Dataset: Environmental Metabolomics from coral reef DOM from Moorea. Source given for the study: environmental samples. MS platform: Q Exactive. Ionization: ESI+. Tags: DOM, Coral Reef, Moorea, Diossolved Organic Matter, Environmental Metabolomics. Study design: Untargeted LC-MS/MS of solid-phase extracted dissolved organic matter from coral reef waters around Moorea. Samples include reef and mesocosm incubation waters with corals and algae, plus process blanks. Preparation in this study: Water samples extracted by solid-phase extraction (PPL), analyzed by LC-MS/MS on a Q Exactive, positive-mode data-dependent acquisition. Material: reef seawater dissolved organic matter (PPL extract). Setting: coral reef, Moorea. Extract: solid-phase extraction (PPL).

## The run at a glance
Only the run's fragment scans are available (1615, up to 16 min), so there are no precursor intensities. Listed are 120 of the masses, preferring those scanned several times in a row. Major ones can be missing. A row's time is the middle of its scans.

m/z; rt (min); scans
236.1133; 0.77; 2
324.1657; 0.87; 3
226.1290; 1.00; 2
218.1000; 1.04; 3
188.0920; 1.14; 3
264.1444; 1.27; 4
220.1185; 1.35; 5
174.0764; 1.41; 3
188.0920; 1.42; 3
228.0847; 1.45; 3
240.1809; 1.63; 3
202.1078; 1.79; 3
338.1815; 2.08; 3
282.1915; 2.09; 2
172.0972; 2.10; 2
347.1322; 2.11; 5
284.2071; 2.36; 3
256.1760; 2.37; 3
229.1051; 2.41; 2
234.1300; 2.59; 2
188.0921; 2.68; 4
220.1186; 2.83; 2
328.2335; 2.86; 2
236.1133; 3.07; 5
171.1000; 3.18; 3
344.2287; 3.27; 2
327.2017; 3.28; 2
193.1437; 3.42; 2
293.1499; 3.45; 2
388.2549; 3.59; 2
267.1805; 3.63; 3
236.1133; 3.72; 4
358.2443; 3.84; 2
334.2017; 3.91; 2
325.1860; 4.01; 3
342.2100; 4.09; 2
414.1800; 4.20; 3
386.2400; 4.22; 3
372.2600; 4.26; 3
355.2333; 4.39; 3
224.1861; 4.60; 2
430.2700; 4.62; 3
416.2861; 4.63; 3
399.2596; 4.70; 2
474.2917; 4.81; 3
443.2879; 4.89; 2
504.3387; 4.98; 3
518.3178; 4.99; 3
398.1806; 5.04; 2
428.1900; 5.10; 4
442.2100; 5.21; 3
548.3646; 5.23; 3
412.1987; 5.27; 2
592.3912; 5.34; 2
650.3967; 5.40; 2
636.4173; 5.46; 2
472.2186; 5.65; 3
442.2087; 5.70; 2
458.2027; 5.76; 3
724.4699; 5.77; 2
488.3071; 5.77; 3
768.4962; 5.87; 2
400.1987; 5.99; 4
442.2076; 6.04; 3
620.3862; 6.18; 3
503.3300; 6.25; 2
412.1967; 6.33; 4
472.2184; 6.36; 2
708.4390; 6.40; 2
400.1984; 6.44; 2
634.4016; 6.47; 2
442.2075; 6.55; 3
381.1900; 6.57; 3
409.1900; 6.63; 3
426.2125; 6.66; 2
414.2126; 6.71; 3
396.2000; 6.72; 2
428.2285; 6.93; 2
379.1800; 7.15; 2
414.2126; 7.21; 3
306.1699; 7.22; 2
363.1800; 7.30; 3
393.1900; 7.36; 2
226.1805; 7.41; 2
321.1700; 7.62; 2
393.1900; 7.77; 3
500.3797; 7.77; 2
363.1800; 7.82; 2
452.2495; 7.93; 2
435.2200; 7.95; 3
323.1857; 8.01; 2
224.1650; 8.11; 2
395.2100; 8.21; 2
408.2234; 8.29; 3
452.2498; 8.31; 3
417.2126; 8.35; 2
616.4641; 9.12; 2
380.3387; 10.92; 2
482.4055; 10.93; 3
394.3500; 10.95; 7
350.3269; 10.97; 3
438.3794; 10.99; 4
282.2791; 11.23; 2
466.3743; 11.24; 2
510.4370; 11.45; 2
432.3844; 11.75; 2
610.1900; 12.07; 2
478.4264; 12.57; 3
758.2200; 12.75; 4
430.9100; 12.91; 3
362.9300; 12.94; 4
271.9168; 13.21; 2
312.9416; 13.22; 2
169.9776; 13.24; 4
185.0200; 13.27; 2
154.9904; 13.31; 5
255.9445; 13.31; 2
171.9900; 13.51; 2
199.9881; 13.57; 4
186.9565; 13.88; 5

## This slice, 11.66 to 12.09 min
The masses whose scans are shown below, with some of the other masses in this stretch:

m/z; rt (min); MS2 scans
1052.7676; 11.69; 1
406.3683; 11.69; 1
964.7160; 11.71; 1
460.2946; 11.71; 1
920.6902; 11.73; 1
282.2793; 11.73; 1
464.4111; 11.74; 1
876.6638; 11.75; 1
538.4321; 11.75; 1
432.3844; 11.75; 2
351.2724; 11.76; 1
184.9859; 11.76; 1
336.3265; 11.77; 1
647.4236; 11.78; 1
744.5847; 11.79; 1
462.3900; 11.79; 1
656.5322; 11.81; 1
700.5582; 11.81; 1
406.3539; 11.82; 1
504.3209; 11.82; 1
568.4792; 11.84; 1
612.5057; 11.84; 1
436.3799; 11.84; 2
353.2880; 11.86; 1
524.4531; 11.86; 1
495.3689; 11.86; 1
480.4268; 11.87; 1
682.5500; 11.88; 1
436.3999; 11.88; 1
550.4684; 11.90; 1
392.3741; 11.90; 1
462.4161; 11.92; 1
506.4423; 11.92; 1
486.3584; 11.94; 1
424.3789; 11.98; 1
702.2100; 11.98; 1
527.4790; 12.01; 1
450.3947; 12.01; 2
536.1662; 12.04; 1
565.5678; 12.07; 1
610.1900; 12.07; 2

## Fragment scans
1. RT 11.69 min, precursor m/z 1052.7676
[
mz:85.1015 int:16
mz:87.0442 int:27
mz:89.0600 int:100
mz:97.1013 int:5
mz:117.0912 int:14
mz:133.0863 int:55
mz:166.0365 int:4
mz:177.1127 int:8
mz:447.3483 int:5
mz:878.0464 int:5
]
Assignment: [M+NH4]+ of C52H106O19; a weak lead is CCCCCCCCCCCCCCCCOCCOCCOCCOCCOCCOCCOCCOCCOCCOCCOCCOCCOCCOCCOCCOCCOCCOCCO or something close to it. Likely class: Organooxygen compounds.
Assigned peaks:
- 447.3483 C28H47O4+
- 177.1127 C8H17O4+
- 133.0863 C6H13O3+
- 117.0912 C6H13O2+
- 97.1013 C7H13+
- 89.0600 C4H9O2+
- 87.0442 C4H7O2+
- 85.1015 C6H13+

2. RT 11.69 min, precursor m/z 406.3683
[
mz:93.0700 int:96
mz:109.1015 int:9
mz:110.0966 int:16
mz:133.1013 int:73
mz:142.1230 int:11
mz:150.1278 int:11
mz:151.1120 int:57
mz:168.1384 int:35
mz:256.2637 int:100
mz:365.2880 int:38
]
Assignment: The ion is C26H48NO2+.
Assigned peaks:
- 256.2637 C16H34NO+
- 168.1384 C10H18NO+
- 151.1120 C10H15O+
- 150.1278 C10H16N+
- 142.1230 C8H16NO+
- 133.1013 C10H13+
- 110.0966 C7H12N+
- 109.1015 C8H13+
- 93.0700 C7H9+

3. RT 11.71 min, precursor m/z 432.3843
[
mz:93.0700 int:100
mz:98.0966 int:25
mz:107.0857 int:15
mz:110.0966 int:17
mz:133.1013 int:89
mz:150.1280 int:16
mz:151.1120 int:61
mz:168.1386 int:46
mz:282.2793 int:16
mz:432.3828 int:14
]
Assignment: C28H50NO2+; most likely C28H49NO2 as [M+H]+. No structure assigned.
Assigned peaks:
- 432.3828 precursor
- 282.2793 C18H36NO+
- 168.1386 C10H18NO+
- 151.1120 C10H15O+
- 150.1280 C10H16N+
- 133.1013 C10H13+
- 110.0966 C7H12N+
- 107.0857 C8H11+
- 98.0966 C6H12N+
- 93.0700 C7H9+

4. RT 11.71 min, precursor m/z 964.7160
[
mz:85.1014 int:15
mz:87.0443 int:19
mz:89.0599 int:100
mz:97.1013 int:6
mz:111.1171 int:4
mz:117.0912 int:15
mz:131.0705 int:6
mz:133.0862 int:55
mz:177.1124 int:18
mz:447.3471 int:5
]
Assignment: C48H102NO17+; most likely C48H98O17 as [M+NH4]+. No structure assigned.
Assigned peaks:
- 447.3471 C28H47O4+
- 177.1124 C8H17O4+
- 133.0862 C6H13O3+
- 131.0705 C6H11O3+
- 117.0912 C6H13O2+
- 111.1171 C8H15+
- 97.1013 C7H13+
- 89.0599 C4H9O2+
- 87.0443 C4H7O2+
- 85.1014 C6H13+

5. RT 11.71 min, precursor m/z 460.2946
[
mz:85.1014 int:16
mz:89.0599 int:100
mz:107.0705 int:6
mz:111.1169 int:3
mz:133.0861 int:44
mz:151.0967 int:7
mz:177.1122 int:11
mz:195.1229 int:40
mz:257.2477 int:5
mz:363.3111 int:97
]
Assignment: [M+NH4]+ of C20H42O8S; probably CCCCCCCCCCCCOCCOCCOCCOCCOS(=O)(=O)O or a near isomer. Likely class: Organic sulfuric acids and derivatives.
Assigned peaks:
- 363.3111 C20H43O5+ loss of H3NO3S
- 257.2477 C16H33O2+
- 195.1229 C8H19O5+
- 177.1122 C8H17O4+
- 151.0967 C6H15O4+
- 133.0861 C6H13O3+
- 107.0705 C4H11O3+
- 89.0599 C4H9O2+
- 85.1014 C6H13+

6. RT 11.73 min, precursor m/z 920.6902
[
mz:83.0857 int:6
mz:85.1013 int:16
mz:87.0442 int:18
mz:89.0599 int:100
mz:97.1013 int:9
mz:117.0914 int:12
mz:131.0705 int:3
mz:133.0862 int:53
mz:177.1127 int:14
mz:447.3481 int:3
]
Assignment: [M+NH4]+ of C46H94O16; a weak lead is CCCCCCCCCCCCCCCCOCCOCCOCCOCCOCCOCCOCCOCCOCCOCCOCCOCCOCCOCCOCCO or something close to it. Likely class: Organooxygen compounds.
Chance of each structure for C46H94O16 [M+NH4]+:
- 37% CCCCCCCCCCCCCCCCOCCOCCOCCOCCOCCOCCOCCOCCOCCOCCOCCOCCOCCOCCOCCO
- 63% none of these
Assigned peaks:
- 177.1127 C8H17O4+
- 133.0862 C6H13O3+
- 117.0914 C6H13O2+
- 97.1013 C7H13+
- 89.0599 C4H9O2+
- 87.0442 C4H7O2+
- 85.1013 C6H13+
- 83.0857 C6H11+

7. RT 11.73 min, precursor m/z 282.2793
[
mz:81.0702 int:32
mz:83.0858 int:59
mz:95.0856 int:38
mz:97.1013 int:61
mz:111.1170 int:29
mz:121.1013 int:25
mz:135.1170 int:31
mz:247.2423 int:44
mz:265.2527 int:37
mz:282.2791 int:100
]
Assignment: The ion is C18H36NO+. Likely class: Fatty Acyls.
Assigned peaks:
- 282.2791 precursor
- 265.2527 C18H33O+ loss of NH3
- 247.2423 C18H31+ loss of H2O + NH3
- 135.1170 C10H15+
- 121.1013 C9H13+
- 111.1170 C8H15+
- 97.1013 C7H13+
- 95.0856 C7H11+
- 83.0858 C6H11+
- 81.0702 C6H9+

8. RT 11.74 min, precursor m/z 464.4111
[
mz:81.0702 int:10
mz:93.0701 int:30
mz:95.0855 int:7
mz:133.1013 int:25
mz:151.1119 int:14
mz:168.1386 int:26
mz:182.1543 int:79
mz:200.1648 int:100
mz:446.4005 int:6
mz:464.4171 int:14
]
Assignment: The ion is C29H54NO3+.
Assigned peaks:
- 446.4005 C29H52NO2+ loss of H2O
- 200.1648 C11H22NO2+
- 182.1543 C11H20NO+
- 168.1386 C10H18NO+
- 151.1119 C10H15O+
- 133.1013 C10H13+
- 95.0855 C7H11+
- 93.0701 C7H9+
- 81.0702 C6H9+

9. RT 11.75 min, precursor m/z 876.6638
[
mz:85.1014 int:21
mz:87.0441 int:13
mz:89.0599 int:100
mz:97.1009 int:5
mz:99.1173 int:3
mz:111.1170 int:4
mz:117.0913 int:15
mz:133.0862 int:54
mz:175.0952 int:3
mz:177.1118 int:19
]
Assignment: [M+NH4]+ of C44H90O15; a weak lead is CCCCCCCCCCCCCCCCOCCOCCOCCOCCOCCOCCOCCOCCOCCOCCOCCOCCOCCOCCO or something close to it. Likely class: Organooxygen compounds.
Chance of each structure for C44H90O15 [M+NH4]+:
- 43% CCCCCCCCCCCCCCCCOCCOCCOCCOCCOCCOCCOCCOCCOCCOCCOCCOCCOCCOCCO
- 57% none of these
Assigned peaks:
- 177.1118 C8H17O4+
- 133.0862 C6H13O3+
- 117.0913 C6H13O2+
- 111.1170 C8H15+
- 97.1009 C7H13+
- 89.0599 C4H9O2+
- 87.0441 C4H7O2+
- 85.1014 C6H13+

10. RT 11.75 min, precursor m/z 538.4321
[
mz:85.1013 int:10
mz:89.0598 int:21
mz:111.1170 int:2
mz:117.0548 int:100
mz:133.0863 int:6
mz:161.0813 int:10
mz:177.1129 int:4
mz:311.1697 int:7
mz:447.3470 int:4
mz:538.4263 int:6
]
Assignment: [M+NH4]+ of C28H56O8; probably CCCCCCCCCCCCCCCOCCOCCOCCOCCOCCOCC(=O)OC or a near isomer. Likely class: Carboxylic acids and derivatives.
Assigned peaks:
- 538.4263 precursor
- 311.1697 C13H27O8+
- 161.0813 C7H13O4+
- 117.0548 C5H9O3+
- 85.1013 C6H13+

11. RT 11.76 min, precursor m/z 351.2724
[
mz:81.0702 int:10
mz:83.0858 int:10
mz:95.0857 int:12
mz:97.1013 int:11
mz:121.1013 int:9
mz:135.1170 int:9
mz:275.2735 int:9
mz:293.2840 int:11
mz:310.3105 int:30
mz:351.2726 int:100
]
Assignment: Small ions: 135.1170 C10H15+, 121.1013 C9H13+, 97.1013 C7H13+, 95.0857 C7H11+, 83.0858 C6H11+, 81.0702 C6H9+.

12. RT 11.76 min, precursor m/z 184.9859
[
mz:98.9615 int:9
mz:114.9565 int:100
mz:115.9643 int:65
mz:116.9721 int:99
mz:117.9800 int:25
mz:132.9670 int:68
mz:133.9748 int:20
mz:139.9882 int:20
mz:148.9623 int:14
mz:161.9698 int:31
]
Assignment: Likely inorganic or metal-containing ion.

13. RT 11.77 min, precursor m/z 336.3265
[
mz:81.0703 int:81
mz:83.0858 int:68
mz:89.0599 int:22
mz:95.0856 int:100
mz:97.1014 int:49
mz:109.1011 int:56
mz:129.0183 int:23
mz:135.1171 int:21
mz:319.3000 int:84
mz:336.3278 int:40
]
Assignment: C22H42NO+; most likely C22H41NO as [M+H]+. No structure assigned.
Assigned peaks:
- 336.3278 precursor
- 319.3000 C22H39O+ loss of NH3
- 135.1171 C10H15+
- 109.1011 C8H13+
- 97.1014 C7H13+
- 95.0856 C7H11+
- 83.0858 C6H11+
- 81.0703 C6H9+

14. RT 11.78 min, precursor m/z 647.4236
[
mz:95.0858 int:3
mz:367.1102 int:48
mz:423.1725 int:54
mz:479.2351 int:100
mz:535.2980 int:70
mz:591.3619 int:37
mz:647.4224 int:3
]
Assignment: Best ion formula, uncertain: C34H60N2NaO8+. Another ion of the same compound would help confirm this.

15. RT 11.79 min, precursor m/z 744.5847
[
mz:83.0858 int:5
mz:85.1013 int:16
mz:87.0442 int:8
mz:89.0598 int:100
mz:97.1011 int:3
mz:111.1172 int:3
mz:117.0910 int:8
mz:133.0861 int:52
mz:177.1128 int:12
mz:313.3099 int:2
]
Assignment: [M+NH4]+ of C38H78O12; a weak lead is CCCCCCCCCCCCCCCCOCCOCCOCCOCCOCCOCCOCCOCCOCCOCCOCCO or something close to it. Likely class: Organooxygen compounds.
Assigned peaks:
- 177.1128 C8H17O4+
- 133.0861 C6H13O3+
- 117.0910 C6H13O2+
- 89.0598 C4H9O2+
- 87.0442 C4H7O2+
- 85.1013 C6H13+
- 83.0858 C6H11+

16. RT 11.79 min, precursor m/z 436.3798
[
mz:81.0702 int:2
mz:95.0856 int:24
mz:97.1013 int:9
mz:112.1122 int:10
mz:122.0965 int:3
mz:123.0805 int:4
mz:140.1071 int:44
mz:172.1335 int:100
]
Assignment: C27H50NO3+; most likely C27H49NO3 as [M+H]+. No structure assigned.
Assigned peaks:
- 172.1335 C9H18NO2+
- 140.1071 C8H14NO+
- 112.1122 C7H14N+
- 97.1013 C7H13+
- 95.0856 C7H11+

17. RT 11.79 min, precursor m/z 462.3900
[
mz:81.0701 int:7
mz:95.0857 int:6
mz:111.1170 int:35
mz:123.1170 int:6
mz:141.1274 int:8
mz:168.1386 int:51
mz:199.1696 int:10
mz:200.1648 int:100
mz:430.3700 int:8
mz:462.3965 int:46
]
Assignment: Small ions: 168.1386 C10H18NO+, 141.1274 C9H17O+, 123.1170 C9H15+, 111.1170 C8H15+, 95.0857 C7H11+, 81.0701 C6H9+. Candidate ion formulas, none certain: C24H52N3O5+, score 0.23.

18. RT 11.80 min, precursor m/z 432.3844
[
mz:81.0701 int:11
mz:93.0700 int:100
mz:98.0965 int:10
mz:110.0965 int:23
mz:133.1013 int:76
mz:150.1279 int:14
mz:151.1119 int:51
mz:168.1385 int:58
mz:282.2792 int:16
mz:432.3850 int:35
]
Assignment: C28H50NO2+; most likely C28H49NO2 as [M+H]+. No structure assigned.
Assigned peaks:
- 432.3850 precursor
- 282.2792 C18H36NO+
- 168.1385 C10H18NO+
- 151.1119 C10H15O+
- 150.1279 C10H16N+
- 133.1013 C10H13+
- 110.0965 C7H12N+
- 98.0965 C6H12N+
- 93.0700 C7H9+
- 81.0701 C6H9+

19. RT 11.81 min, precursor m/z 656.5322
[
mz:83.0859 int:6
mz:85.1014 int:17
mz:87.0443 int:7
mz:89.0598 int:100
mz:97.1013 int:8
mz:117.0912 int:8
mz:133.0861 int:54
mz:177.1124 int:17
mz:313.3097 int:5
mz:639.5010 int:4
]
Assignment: [M+NH4]+ of C34H70O10; a weak lead is CCCCCCCCCCCCCCCCOCCOCCOCCOCCOCCOCCOCCOCCOCCO or something close to it. Likely class: Organooxygen compounds.
Assigned peaks:
- 313.3097 C20H41O2+
- 117.0912 C6H13O2+
- 97.1013 C7H13+
- 87.0443 C4H7O2+
- 85.1014 C6H13+
- 83.0859 C6H11+

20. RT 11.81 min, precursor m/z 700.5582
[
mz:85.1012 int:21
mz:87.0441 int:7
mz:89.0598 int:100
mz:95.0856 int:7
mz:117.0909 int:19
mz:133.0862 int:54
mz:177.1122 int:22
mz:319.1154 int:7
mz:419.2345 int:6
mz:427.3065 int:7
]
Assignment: C36H78NO11+; most likely C36H74O11 as [M+NH4]+. No structure assigned. Likely class: Organooxygen compounds.
Chance of each structure for C36H74O11 [M+NH4]+:
- 50% CCCCCCCCCCCCCCCCOCCOCCOCCOCCOCCOCCOCCOCCOCCOCCO
- 50% none of these
Assigned peaks:
- 177.1122 C8H17O4+
- 133.0862 C6H13O3+
- 117.0909 C6H13O2+
- 95.0856 C7H11+
- 89.0598 C4H9O2+
- 87.0441 C4H7O2+
- 85.1012 C6H13+

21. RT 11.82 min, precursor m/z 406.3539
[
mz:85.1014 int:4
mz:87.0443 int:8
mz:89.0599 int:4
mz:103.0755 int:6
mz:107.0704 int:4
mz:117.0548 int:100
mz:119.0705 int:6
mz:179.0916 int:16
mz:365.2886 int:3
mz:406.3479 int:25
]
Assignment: [M+NH4]+ of C22H44O5; a weak lead is methyl 2-[2-(2-pentadecoxyethoxy)ethoxy]acetate, CCCCCCCCCCCCCCCOCCOCCOCC(=O)OC or something close to it. This scan alone may not settle the call.
Assigned peaks:
- 179.0916 C7H15O5+
- 119.0705 C5H11O3+
- 117.0548 C5H9O3+
- 107.0704 C4H11O3+
- 103.0755 C5H11O2+
- 87.0443 C4H7O2+
- 85.1014 C6H13+

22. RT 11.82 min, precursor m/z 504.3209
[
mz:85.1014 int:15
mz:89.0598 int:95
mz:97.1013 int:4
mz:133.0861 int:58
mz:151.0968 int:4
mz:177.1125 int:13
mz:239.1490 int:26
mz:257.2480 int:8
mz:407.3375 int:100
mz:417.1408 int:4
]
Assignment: [M+NH4]+ of C22H46O9S; probably C12-alkyl-5-ethoxy-sulfate, CCCCCCCCCCCCOCCOCCOCCOCCOCCOS(=O)(=O)O or a near isomer. Likely class: Organic sulfuric acids and derivatives.
Assigned peaks:
- 407.3375 C22H47O6+ loss of H3NO3S
- 257.2480 C16H33O2+
- 239.1490 C10H23O6+
- 177.1125 C8H17O4+
- 151.0968 C6H15O4+
- 133.0861 C6H13O3+
- 97.1013 C7H13+
- 89.0598 C4H9O2+
- 85.1014 C6H13+

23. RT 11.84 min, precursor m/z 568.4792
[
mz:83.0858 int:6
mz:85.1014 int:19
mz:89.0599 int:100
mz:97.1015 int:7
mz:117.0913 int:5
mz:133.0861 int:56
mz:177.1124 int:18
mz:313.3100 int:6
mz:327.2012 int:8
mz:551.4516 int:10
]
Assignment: [M+NH4]+ of C30H62O8; a weak lead is CCCCCCCCCCCCCCCCOCCOCCOCCOCCOCCOCCOCCO or something close to it. Likely class: Organooxygen compounds.
Assigned peaks:
- 551.4516 C30H63O8+ loss of NH3
- 327.2012 C14H31O8+
- 117.0913 C6H13O2+
- 97.1015 C7H13+
- 85.1014 C6H13+
- 83.0858 C6H11+

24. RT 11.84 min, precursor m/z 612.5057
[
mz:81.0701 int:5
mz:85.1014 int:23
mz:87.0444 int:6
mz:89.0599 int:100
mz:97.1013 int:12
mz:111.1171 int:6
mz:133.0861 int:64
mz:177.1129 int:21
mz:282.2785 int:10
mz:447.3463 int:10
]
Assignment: [M+NH4]+ of C32H66O9; a weak lead is CCCCCCCCCCCCCCCCOCCOCCOCCOCCOCCOCCOCCOCCO or something close to it. Likely class: Organooxygen compounds.
Assigned peaks:
- 282.2785 C18H36NO+
- 111.1171 C8H15+
- 97.1013 C7H13+
- 87.0444 C4H7O2+
- 85.1014 C6H13+
- 81.0701 C6H9+

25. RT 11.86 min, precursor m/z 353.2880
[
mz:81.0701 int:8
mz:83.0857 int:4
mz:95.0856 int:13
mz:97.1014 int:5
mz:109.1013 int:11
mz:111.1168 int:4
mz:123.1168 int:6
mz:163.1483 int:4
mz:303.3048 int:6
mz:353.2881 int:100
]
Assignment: Small ions: 163.1483 C12H19+, 123.1168 C9H15+, 111.1168 C8H15+, 109.1013 C8H13+, 97.1014 C7H13+, 95.0856 C7H11+, 83.0857 C6H11+, 81.0701 C6H9+. Candidate ion formulas, none certain: C22H41OS+, score 0.47.

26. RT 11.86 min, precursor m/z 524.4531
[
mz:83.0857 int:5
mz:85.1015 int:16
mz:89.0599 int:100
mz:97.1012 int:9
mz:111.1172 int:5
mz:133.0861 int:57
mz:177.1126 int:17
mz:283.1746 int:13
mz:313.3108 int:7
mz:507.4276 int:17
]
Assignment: [M+NH4]+ of C28H58O7; a weak lead is CCCCCCCCCCCCCCCCOCCOCCOCCOCCOCCOCCO or something close to it. Likely class: Organooxygen compounds.
Assigned peaks:
- 507.4276 C28H59O7+ loss of NH3
- 283.1746 C12H27O7+
- 111.1172 C8H15+
- 97.1012 C7H13+
- 85.1015 C6H13+
- 83.0857 C6H11+

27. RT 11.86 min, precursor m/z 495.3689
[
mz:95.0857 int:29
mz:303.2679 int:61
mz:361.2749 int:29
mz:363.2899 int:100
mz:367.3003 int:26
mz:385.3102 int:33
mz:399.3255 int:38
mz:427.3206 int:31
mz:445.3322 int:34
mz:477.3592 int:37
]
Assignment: C29H51O6+; most likely C29H50O6 as [M+H]+. No structure assigned.
Assigned peaks:
- 477.3592 C29H49O5+ loss of H2O
- 445.3322 C28H45O4+
- 427.3206 C28H43O3+
- 399.3255 C27H43O2+
- 385.3102 C26H41O2+
- 367.3003 C26H39O+
- 363.2899 C23H39O3+
- 361.2749 C23H37O3+
- 303.2679 C21H35O+
- 95.0857 C7H11+

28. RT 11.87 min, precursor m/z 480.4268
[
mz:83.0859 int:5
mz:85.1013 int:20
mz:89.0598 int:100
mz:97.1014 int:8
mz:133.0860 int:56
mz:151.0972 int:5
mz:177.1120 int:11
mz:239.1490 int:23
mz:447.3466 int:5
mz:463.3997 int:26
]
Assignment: [M+NH4]+ of C26H54O6; a weak lead is 2-[2-[2-[2-(2-hexadecoxyethoxy)ethoxy]ethoxy]ethoxy]ethanol, CCCCCCCCCCCCCCCCOCCOCCOCCOCCOCCO or something close to it. Likely class: Organooxygen compounds.
Assigned peaks:
- 463.3997 C26H55O6+ loss of NH3
- 239.1490 C10H23O6+
- 151.0972 C6H15O4+
- 97.1014 C7H13+
- 85.1013 C6H13+
- 83.0859 C6H11+

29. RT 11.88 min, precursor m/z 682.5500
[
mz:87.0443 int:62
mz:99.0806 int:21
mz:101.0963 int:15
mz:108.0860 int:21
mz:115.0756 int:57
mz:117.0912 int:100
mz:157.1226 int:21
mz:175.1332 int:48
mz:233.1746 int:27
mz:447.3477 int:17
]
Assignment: Small ions: 157.1226 C9H17O2+, 117.0912 C6H13O2+, 115.0756 C6H11O2+, 101.0963 C6H13O+, 99.0806 C6H11O+, 87.0443 C4H7O2+.

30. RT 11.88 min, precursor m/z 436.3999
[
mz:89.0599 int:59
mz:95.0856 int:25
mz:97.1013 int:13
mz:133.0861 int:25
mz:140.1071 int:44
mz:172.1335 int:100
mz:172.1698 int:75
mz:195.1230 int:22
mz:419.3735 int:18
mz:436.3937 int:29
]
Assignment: The ion is C24H54NO5+. Likely class: Organooxygen compounds.
Assigned peaks:
- 419.3735 C24H51O5+ loss of NH3
- 195.1230 C8H19O5+
- 172.1698 C10H22NO+
- 172.1335 C9H18NO2+
- 97.1013 C7H13+
- 95.0856 C7H11+

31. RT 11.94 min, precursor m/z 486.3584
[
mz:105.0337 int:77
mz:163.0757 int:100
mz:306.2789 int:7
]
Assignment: C30H48NO4+; most likely C30H44O4 as [M+NH4]+. No structure assigned. This scan alone may not settle the call.
Assigned peaks:
- 306.2789 C20H36NO+
- 163.0757 C10H11O2+
- 105.0337 C7H5O+

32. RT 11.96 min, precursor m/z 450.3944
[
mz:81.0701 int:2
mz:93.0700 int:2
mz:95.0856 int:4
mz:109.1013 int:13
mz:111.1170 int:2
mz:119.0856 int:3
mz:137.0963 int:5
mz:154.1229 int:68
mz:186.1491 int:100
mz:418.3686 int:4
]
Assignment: C28H52NO3+; most likely C28H51NO3 as [M+H]+. No structure assigned. Likely class: Fatty Acyls.
Chance of each structure for C28H51NO3 [M+H]+:
- 15% CCCCCCCCC=CCCCCCCCC(=O)NCC1(CC(=O)OC)CCCCC1 (in silico)
- 85% none of these
Assigned peaks:
- 418.3686 C27H48NO2+ loss of CH4O
- 186.1491 C10H20NO2+
- 154.1229 C9H16NO+
- 137.0963 C9H13O+
- 109.1013 C8H13+
- 95.0856 C7H11+

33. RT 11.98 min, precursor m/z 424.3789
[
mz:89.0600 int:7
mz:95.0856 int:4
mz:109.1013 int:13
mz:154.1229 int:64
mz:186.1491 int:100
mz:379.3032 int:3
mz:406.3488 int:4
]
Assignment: C26H50NO3+; most likely C26H49NO3 as [M+H]+. No structure assigned.
Assigned peaks:
- 186.1491 C10H20NO2+
- 154.1229 C9H16NO+
- 109.1013 C8H13+
- 95.0856 C7H11+

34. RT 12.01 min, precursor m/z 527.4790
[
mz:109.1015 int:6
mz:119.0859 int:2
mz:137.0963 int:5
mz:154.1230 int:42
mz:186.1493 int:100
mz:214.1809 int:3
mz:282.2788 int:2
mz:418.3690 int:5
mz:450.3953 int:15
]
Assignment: Best ion formula, uncertain: C31H63N2O4+.
Assigned peaks:
- 450.3953 C28H52NO3+
- 186.1493 C10H20NO2+
- 154.1230 C9H16NO+
- 137.0963 C9H13O+
- 109.1015 C8H13+

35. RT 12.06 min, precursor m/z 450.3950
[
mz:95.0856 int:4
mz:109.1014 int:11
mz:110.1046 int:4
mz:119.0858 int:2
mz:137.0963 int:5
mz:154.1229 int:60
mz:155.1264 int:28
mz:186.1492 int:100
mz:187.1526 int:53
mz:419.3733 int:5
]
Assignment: C28H52NO3+; most likely C28H51NO3 as [M+H]+. No structure assigned.
Chance of each structure for C28H51NO3 [M+H]+:
- 15% CCCCCCCCC=CCCCCCCCC(=O)NCC1(CC(=O)OC)CCCCC1 (in silico)
- 85% none of these
Assigned peaks:
- 186.1492 C10H20NO2+
- 154.1229 C9H16NO+
- 137.0963 C9H13O+
- 109.1014 C8H13+

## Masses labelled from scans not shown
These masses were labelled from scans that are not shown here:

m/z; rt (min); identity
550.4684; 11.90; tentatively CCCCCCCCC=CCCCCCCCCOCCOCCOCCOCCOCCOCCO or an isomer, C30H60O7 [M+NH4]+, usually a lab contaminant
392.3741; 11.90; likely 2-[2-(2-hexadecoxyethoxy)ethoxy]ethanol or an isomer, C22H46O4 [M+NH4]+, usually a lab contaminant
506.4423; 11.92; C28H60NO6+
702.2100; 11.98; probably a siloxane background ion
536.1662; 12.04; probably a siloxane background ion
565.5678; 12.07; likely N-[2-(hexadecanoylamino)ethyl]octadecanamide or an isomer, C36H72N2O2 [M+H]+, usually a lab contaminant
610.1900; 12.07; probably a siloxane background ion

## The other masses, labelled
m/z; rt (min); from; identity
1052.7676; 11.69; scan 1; tentatively CCCCCCCCCCCCCCCCOCCOCCOCCOCCOCCOCCOCCOCCOCCOCCOCCOCCOCCOCCOCCOCCOCCOCCO or an isomer, C52H106O19 [M+NH4]+, usually a lab contaminant
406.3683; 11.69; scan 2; C26H48NO2+
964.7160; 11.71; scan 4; probably C48H98O17 [M+NH4]+
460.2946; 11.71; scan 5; likely CCCCCCCCCCCCOCCOCCOCCOCCOS(=O)(=O)O or an isomer, C20H42O8S [M+NH4]+, usually a lab contaminant
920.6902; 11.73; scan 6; tentatively CCCCCCCCCCCCCCCCOCCOCCOCCOCCOCCOCCOCCOCCOCCOCCOCCOCCOCCOCCOCCO or an isomer, C46H94O16 [M+NH4]+, usually a lab contaminant
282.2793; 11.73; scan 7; C18H36NO+
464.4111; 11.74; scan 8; C29H54NO3+
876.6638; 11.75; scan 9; tentatively CCCCCCCCCCCCCCCCOCCOCCOCCOCCOCCOCCOCCOCCOCCOCCOCCOCCOCCOCCO or an isomer, C44H90O15 [M+NH4]+, usually a lab contaminant
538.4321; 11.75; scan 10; likely CCCCCCCCCCCCCCCOCCOCCOCCOCCOCCOCC(=O)OC or an isomer, C28H56O8 [M+NH4]+, usually a lab contaminant
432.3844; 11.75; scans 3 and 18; probably C28H49NO2 [M+H]+
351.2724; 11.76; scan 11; no label
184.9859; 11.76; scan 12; probably an inorganic or metal-containing ion
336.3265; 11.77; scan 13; probably C22H41NO [M+H]+
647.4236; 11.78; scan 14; tentatively C34H60N2NaO8+
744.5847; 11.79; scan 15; tentatively CCCCCCCCCCCCCCCCOCCOCCOCCOCCOCCOCCOCCOCCOCCOCCOCCO or an isomer, C38H78O12 [M+NH4]+, usually a lab contaminant
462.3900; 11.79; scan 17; no label
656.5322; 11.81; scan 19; tentatively CCCCCCCCCCCCCCCCOCCOCCOCCOCCOCCOCCOCCOCCOCCO or an isomer, C34H70O10 [M+NH4]+, usually a lab contaminant
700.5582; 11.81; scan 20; probably C36H74O11 [M+NH4]+, in a PEG-type series, so probably a contaminant
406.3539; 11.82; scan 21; tentatively methyl 2-[2-(2-pentadecoxyethoxy)ethoxy]acetate or an isomer, C22H44O5 [M+NH4]+, usually a lab contaminant
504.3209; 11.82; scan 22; likely C12-alkyl-5-ethoxy-sulfate or an isomer, C22H46O9S [M+NH4]+, usually a lab contaminant
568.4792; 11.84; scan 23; tentatively CCCCCCCCCCCCCCCCOCCOCCOCCOCCOCCOCCOCCO or an isomer, C30H62O8 [M+NH4]+, usually a lab contaminant
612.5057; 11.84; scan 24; tentatively CCCCCCCCCCCCCCCCOCCOCCOCCOCCOCCOCCOCCOCCO or an isomer, C32H66O9 [M+NH4]+, usually a lab contaminant
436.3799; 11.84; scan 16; probably C27H49NO3 [M+H]+
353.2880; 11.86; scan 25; no label
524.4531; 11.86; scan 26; tentatively CCCCCCCCCCCCCCCCOCCOCCOCCOCCOCCOCCO or an isomer, C28H58O7 [M+NH4]+, usually a lab contaminant
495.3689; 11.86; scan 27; probably C29H50O6 [M+H]+
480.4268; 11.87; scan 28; tentatively 2-[2-[2-[2-(2-hexadecoxyethoxy)ethoxy]ethoxy]ethoxy]ethanol or an isomer, C26H54O6 [M+NH4]+, usually a lab contaminant
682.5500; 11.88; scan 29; no label
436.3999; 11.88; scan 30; C24H54NO5+, in a PEG-type series, so probably a contaminant
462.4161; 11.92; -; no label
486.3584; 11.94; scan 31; probably C30H44O4 [M+NH4]+
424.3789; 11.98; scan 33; probably C26H49NO3 [M+H]+
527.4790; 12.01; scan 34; tentatively C31H63N2O4+
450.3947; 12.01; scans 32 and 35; probably C28H51NO3 [M+H]+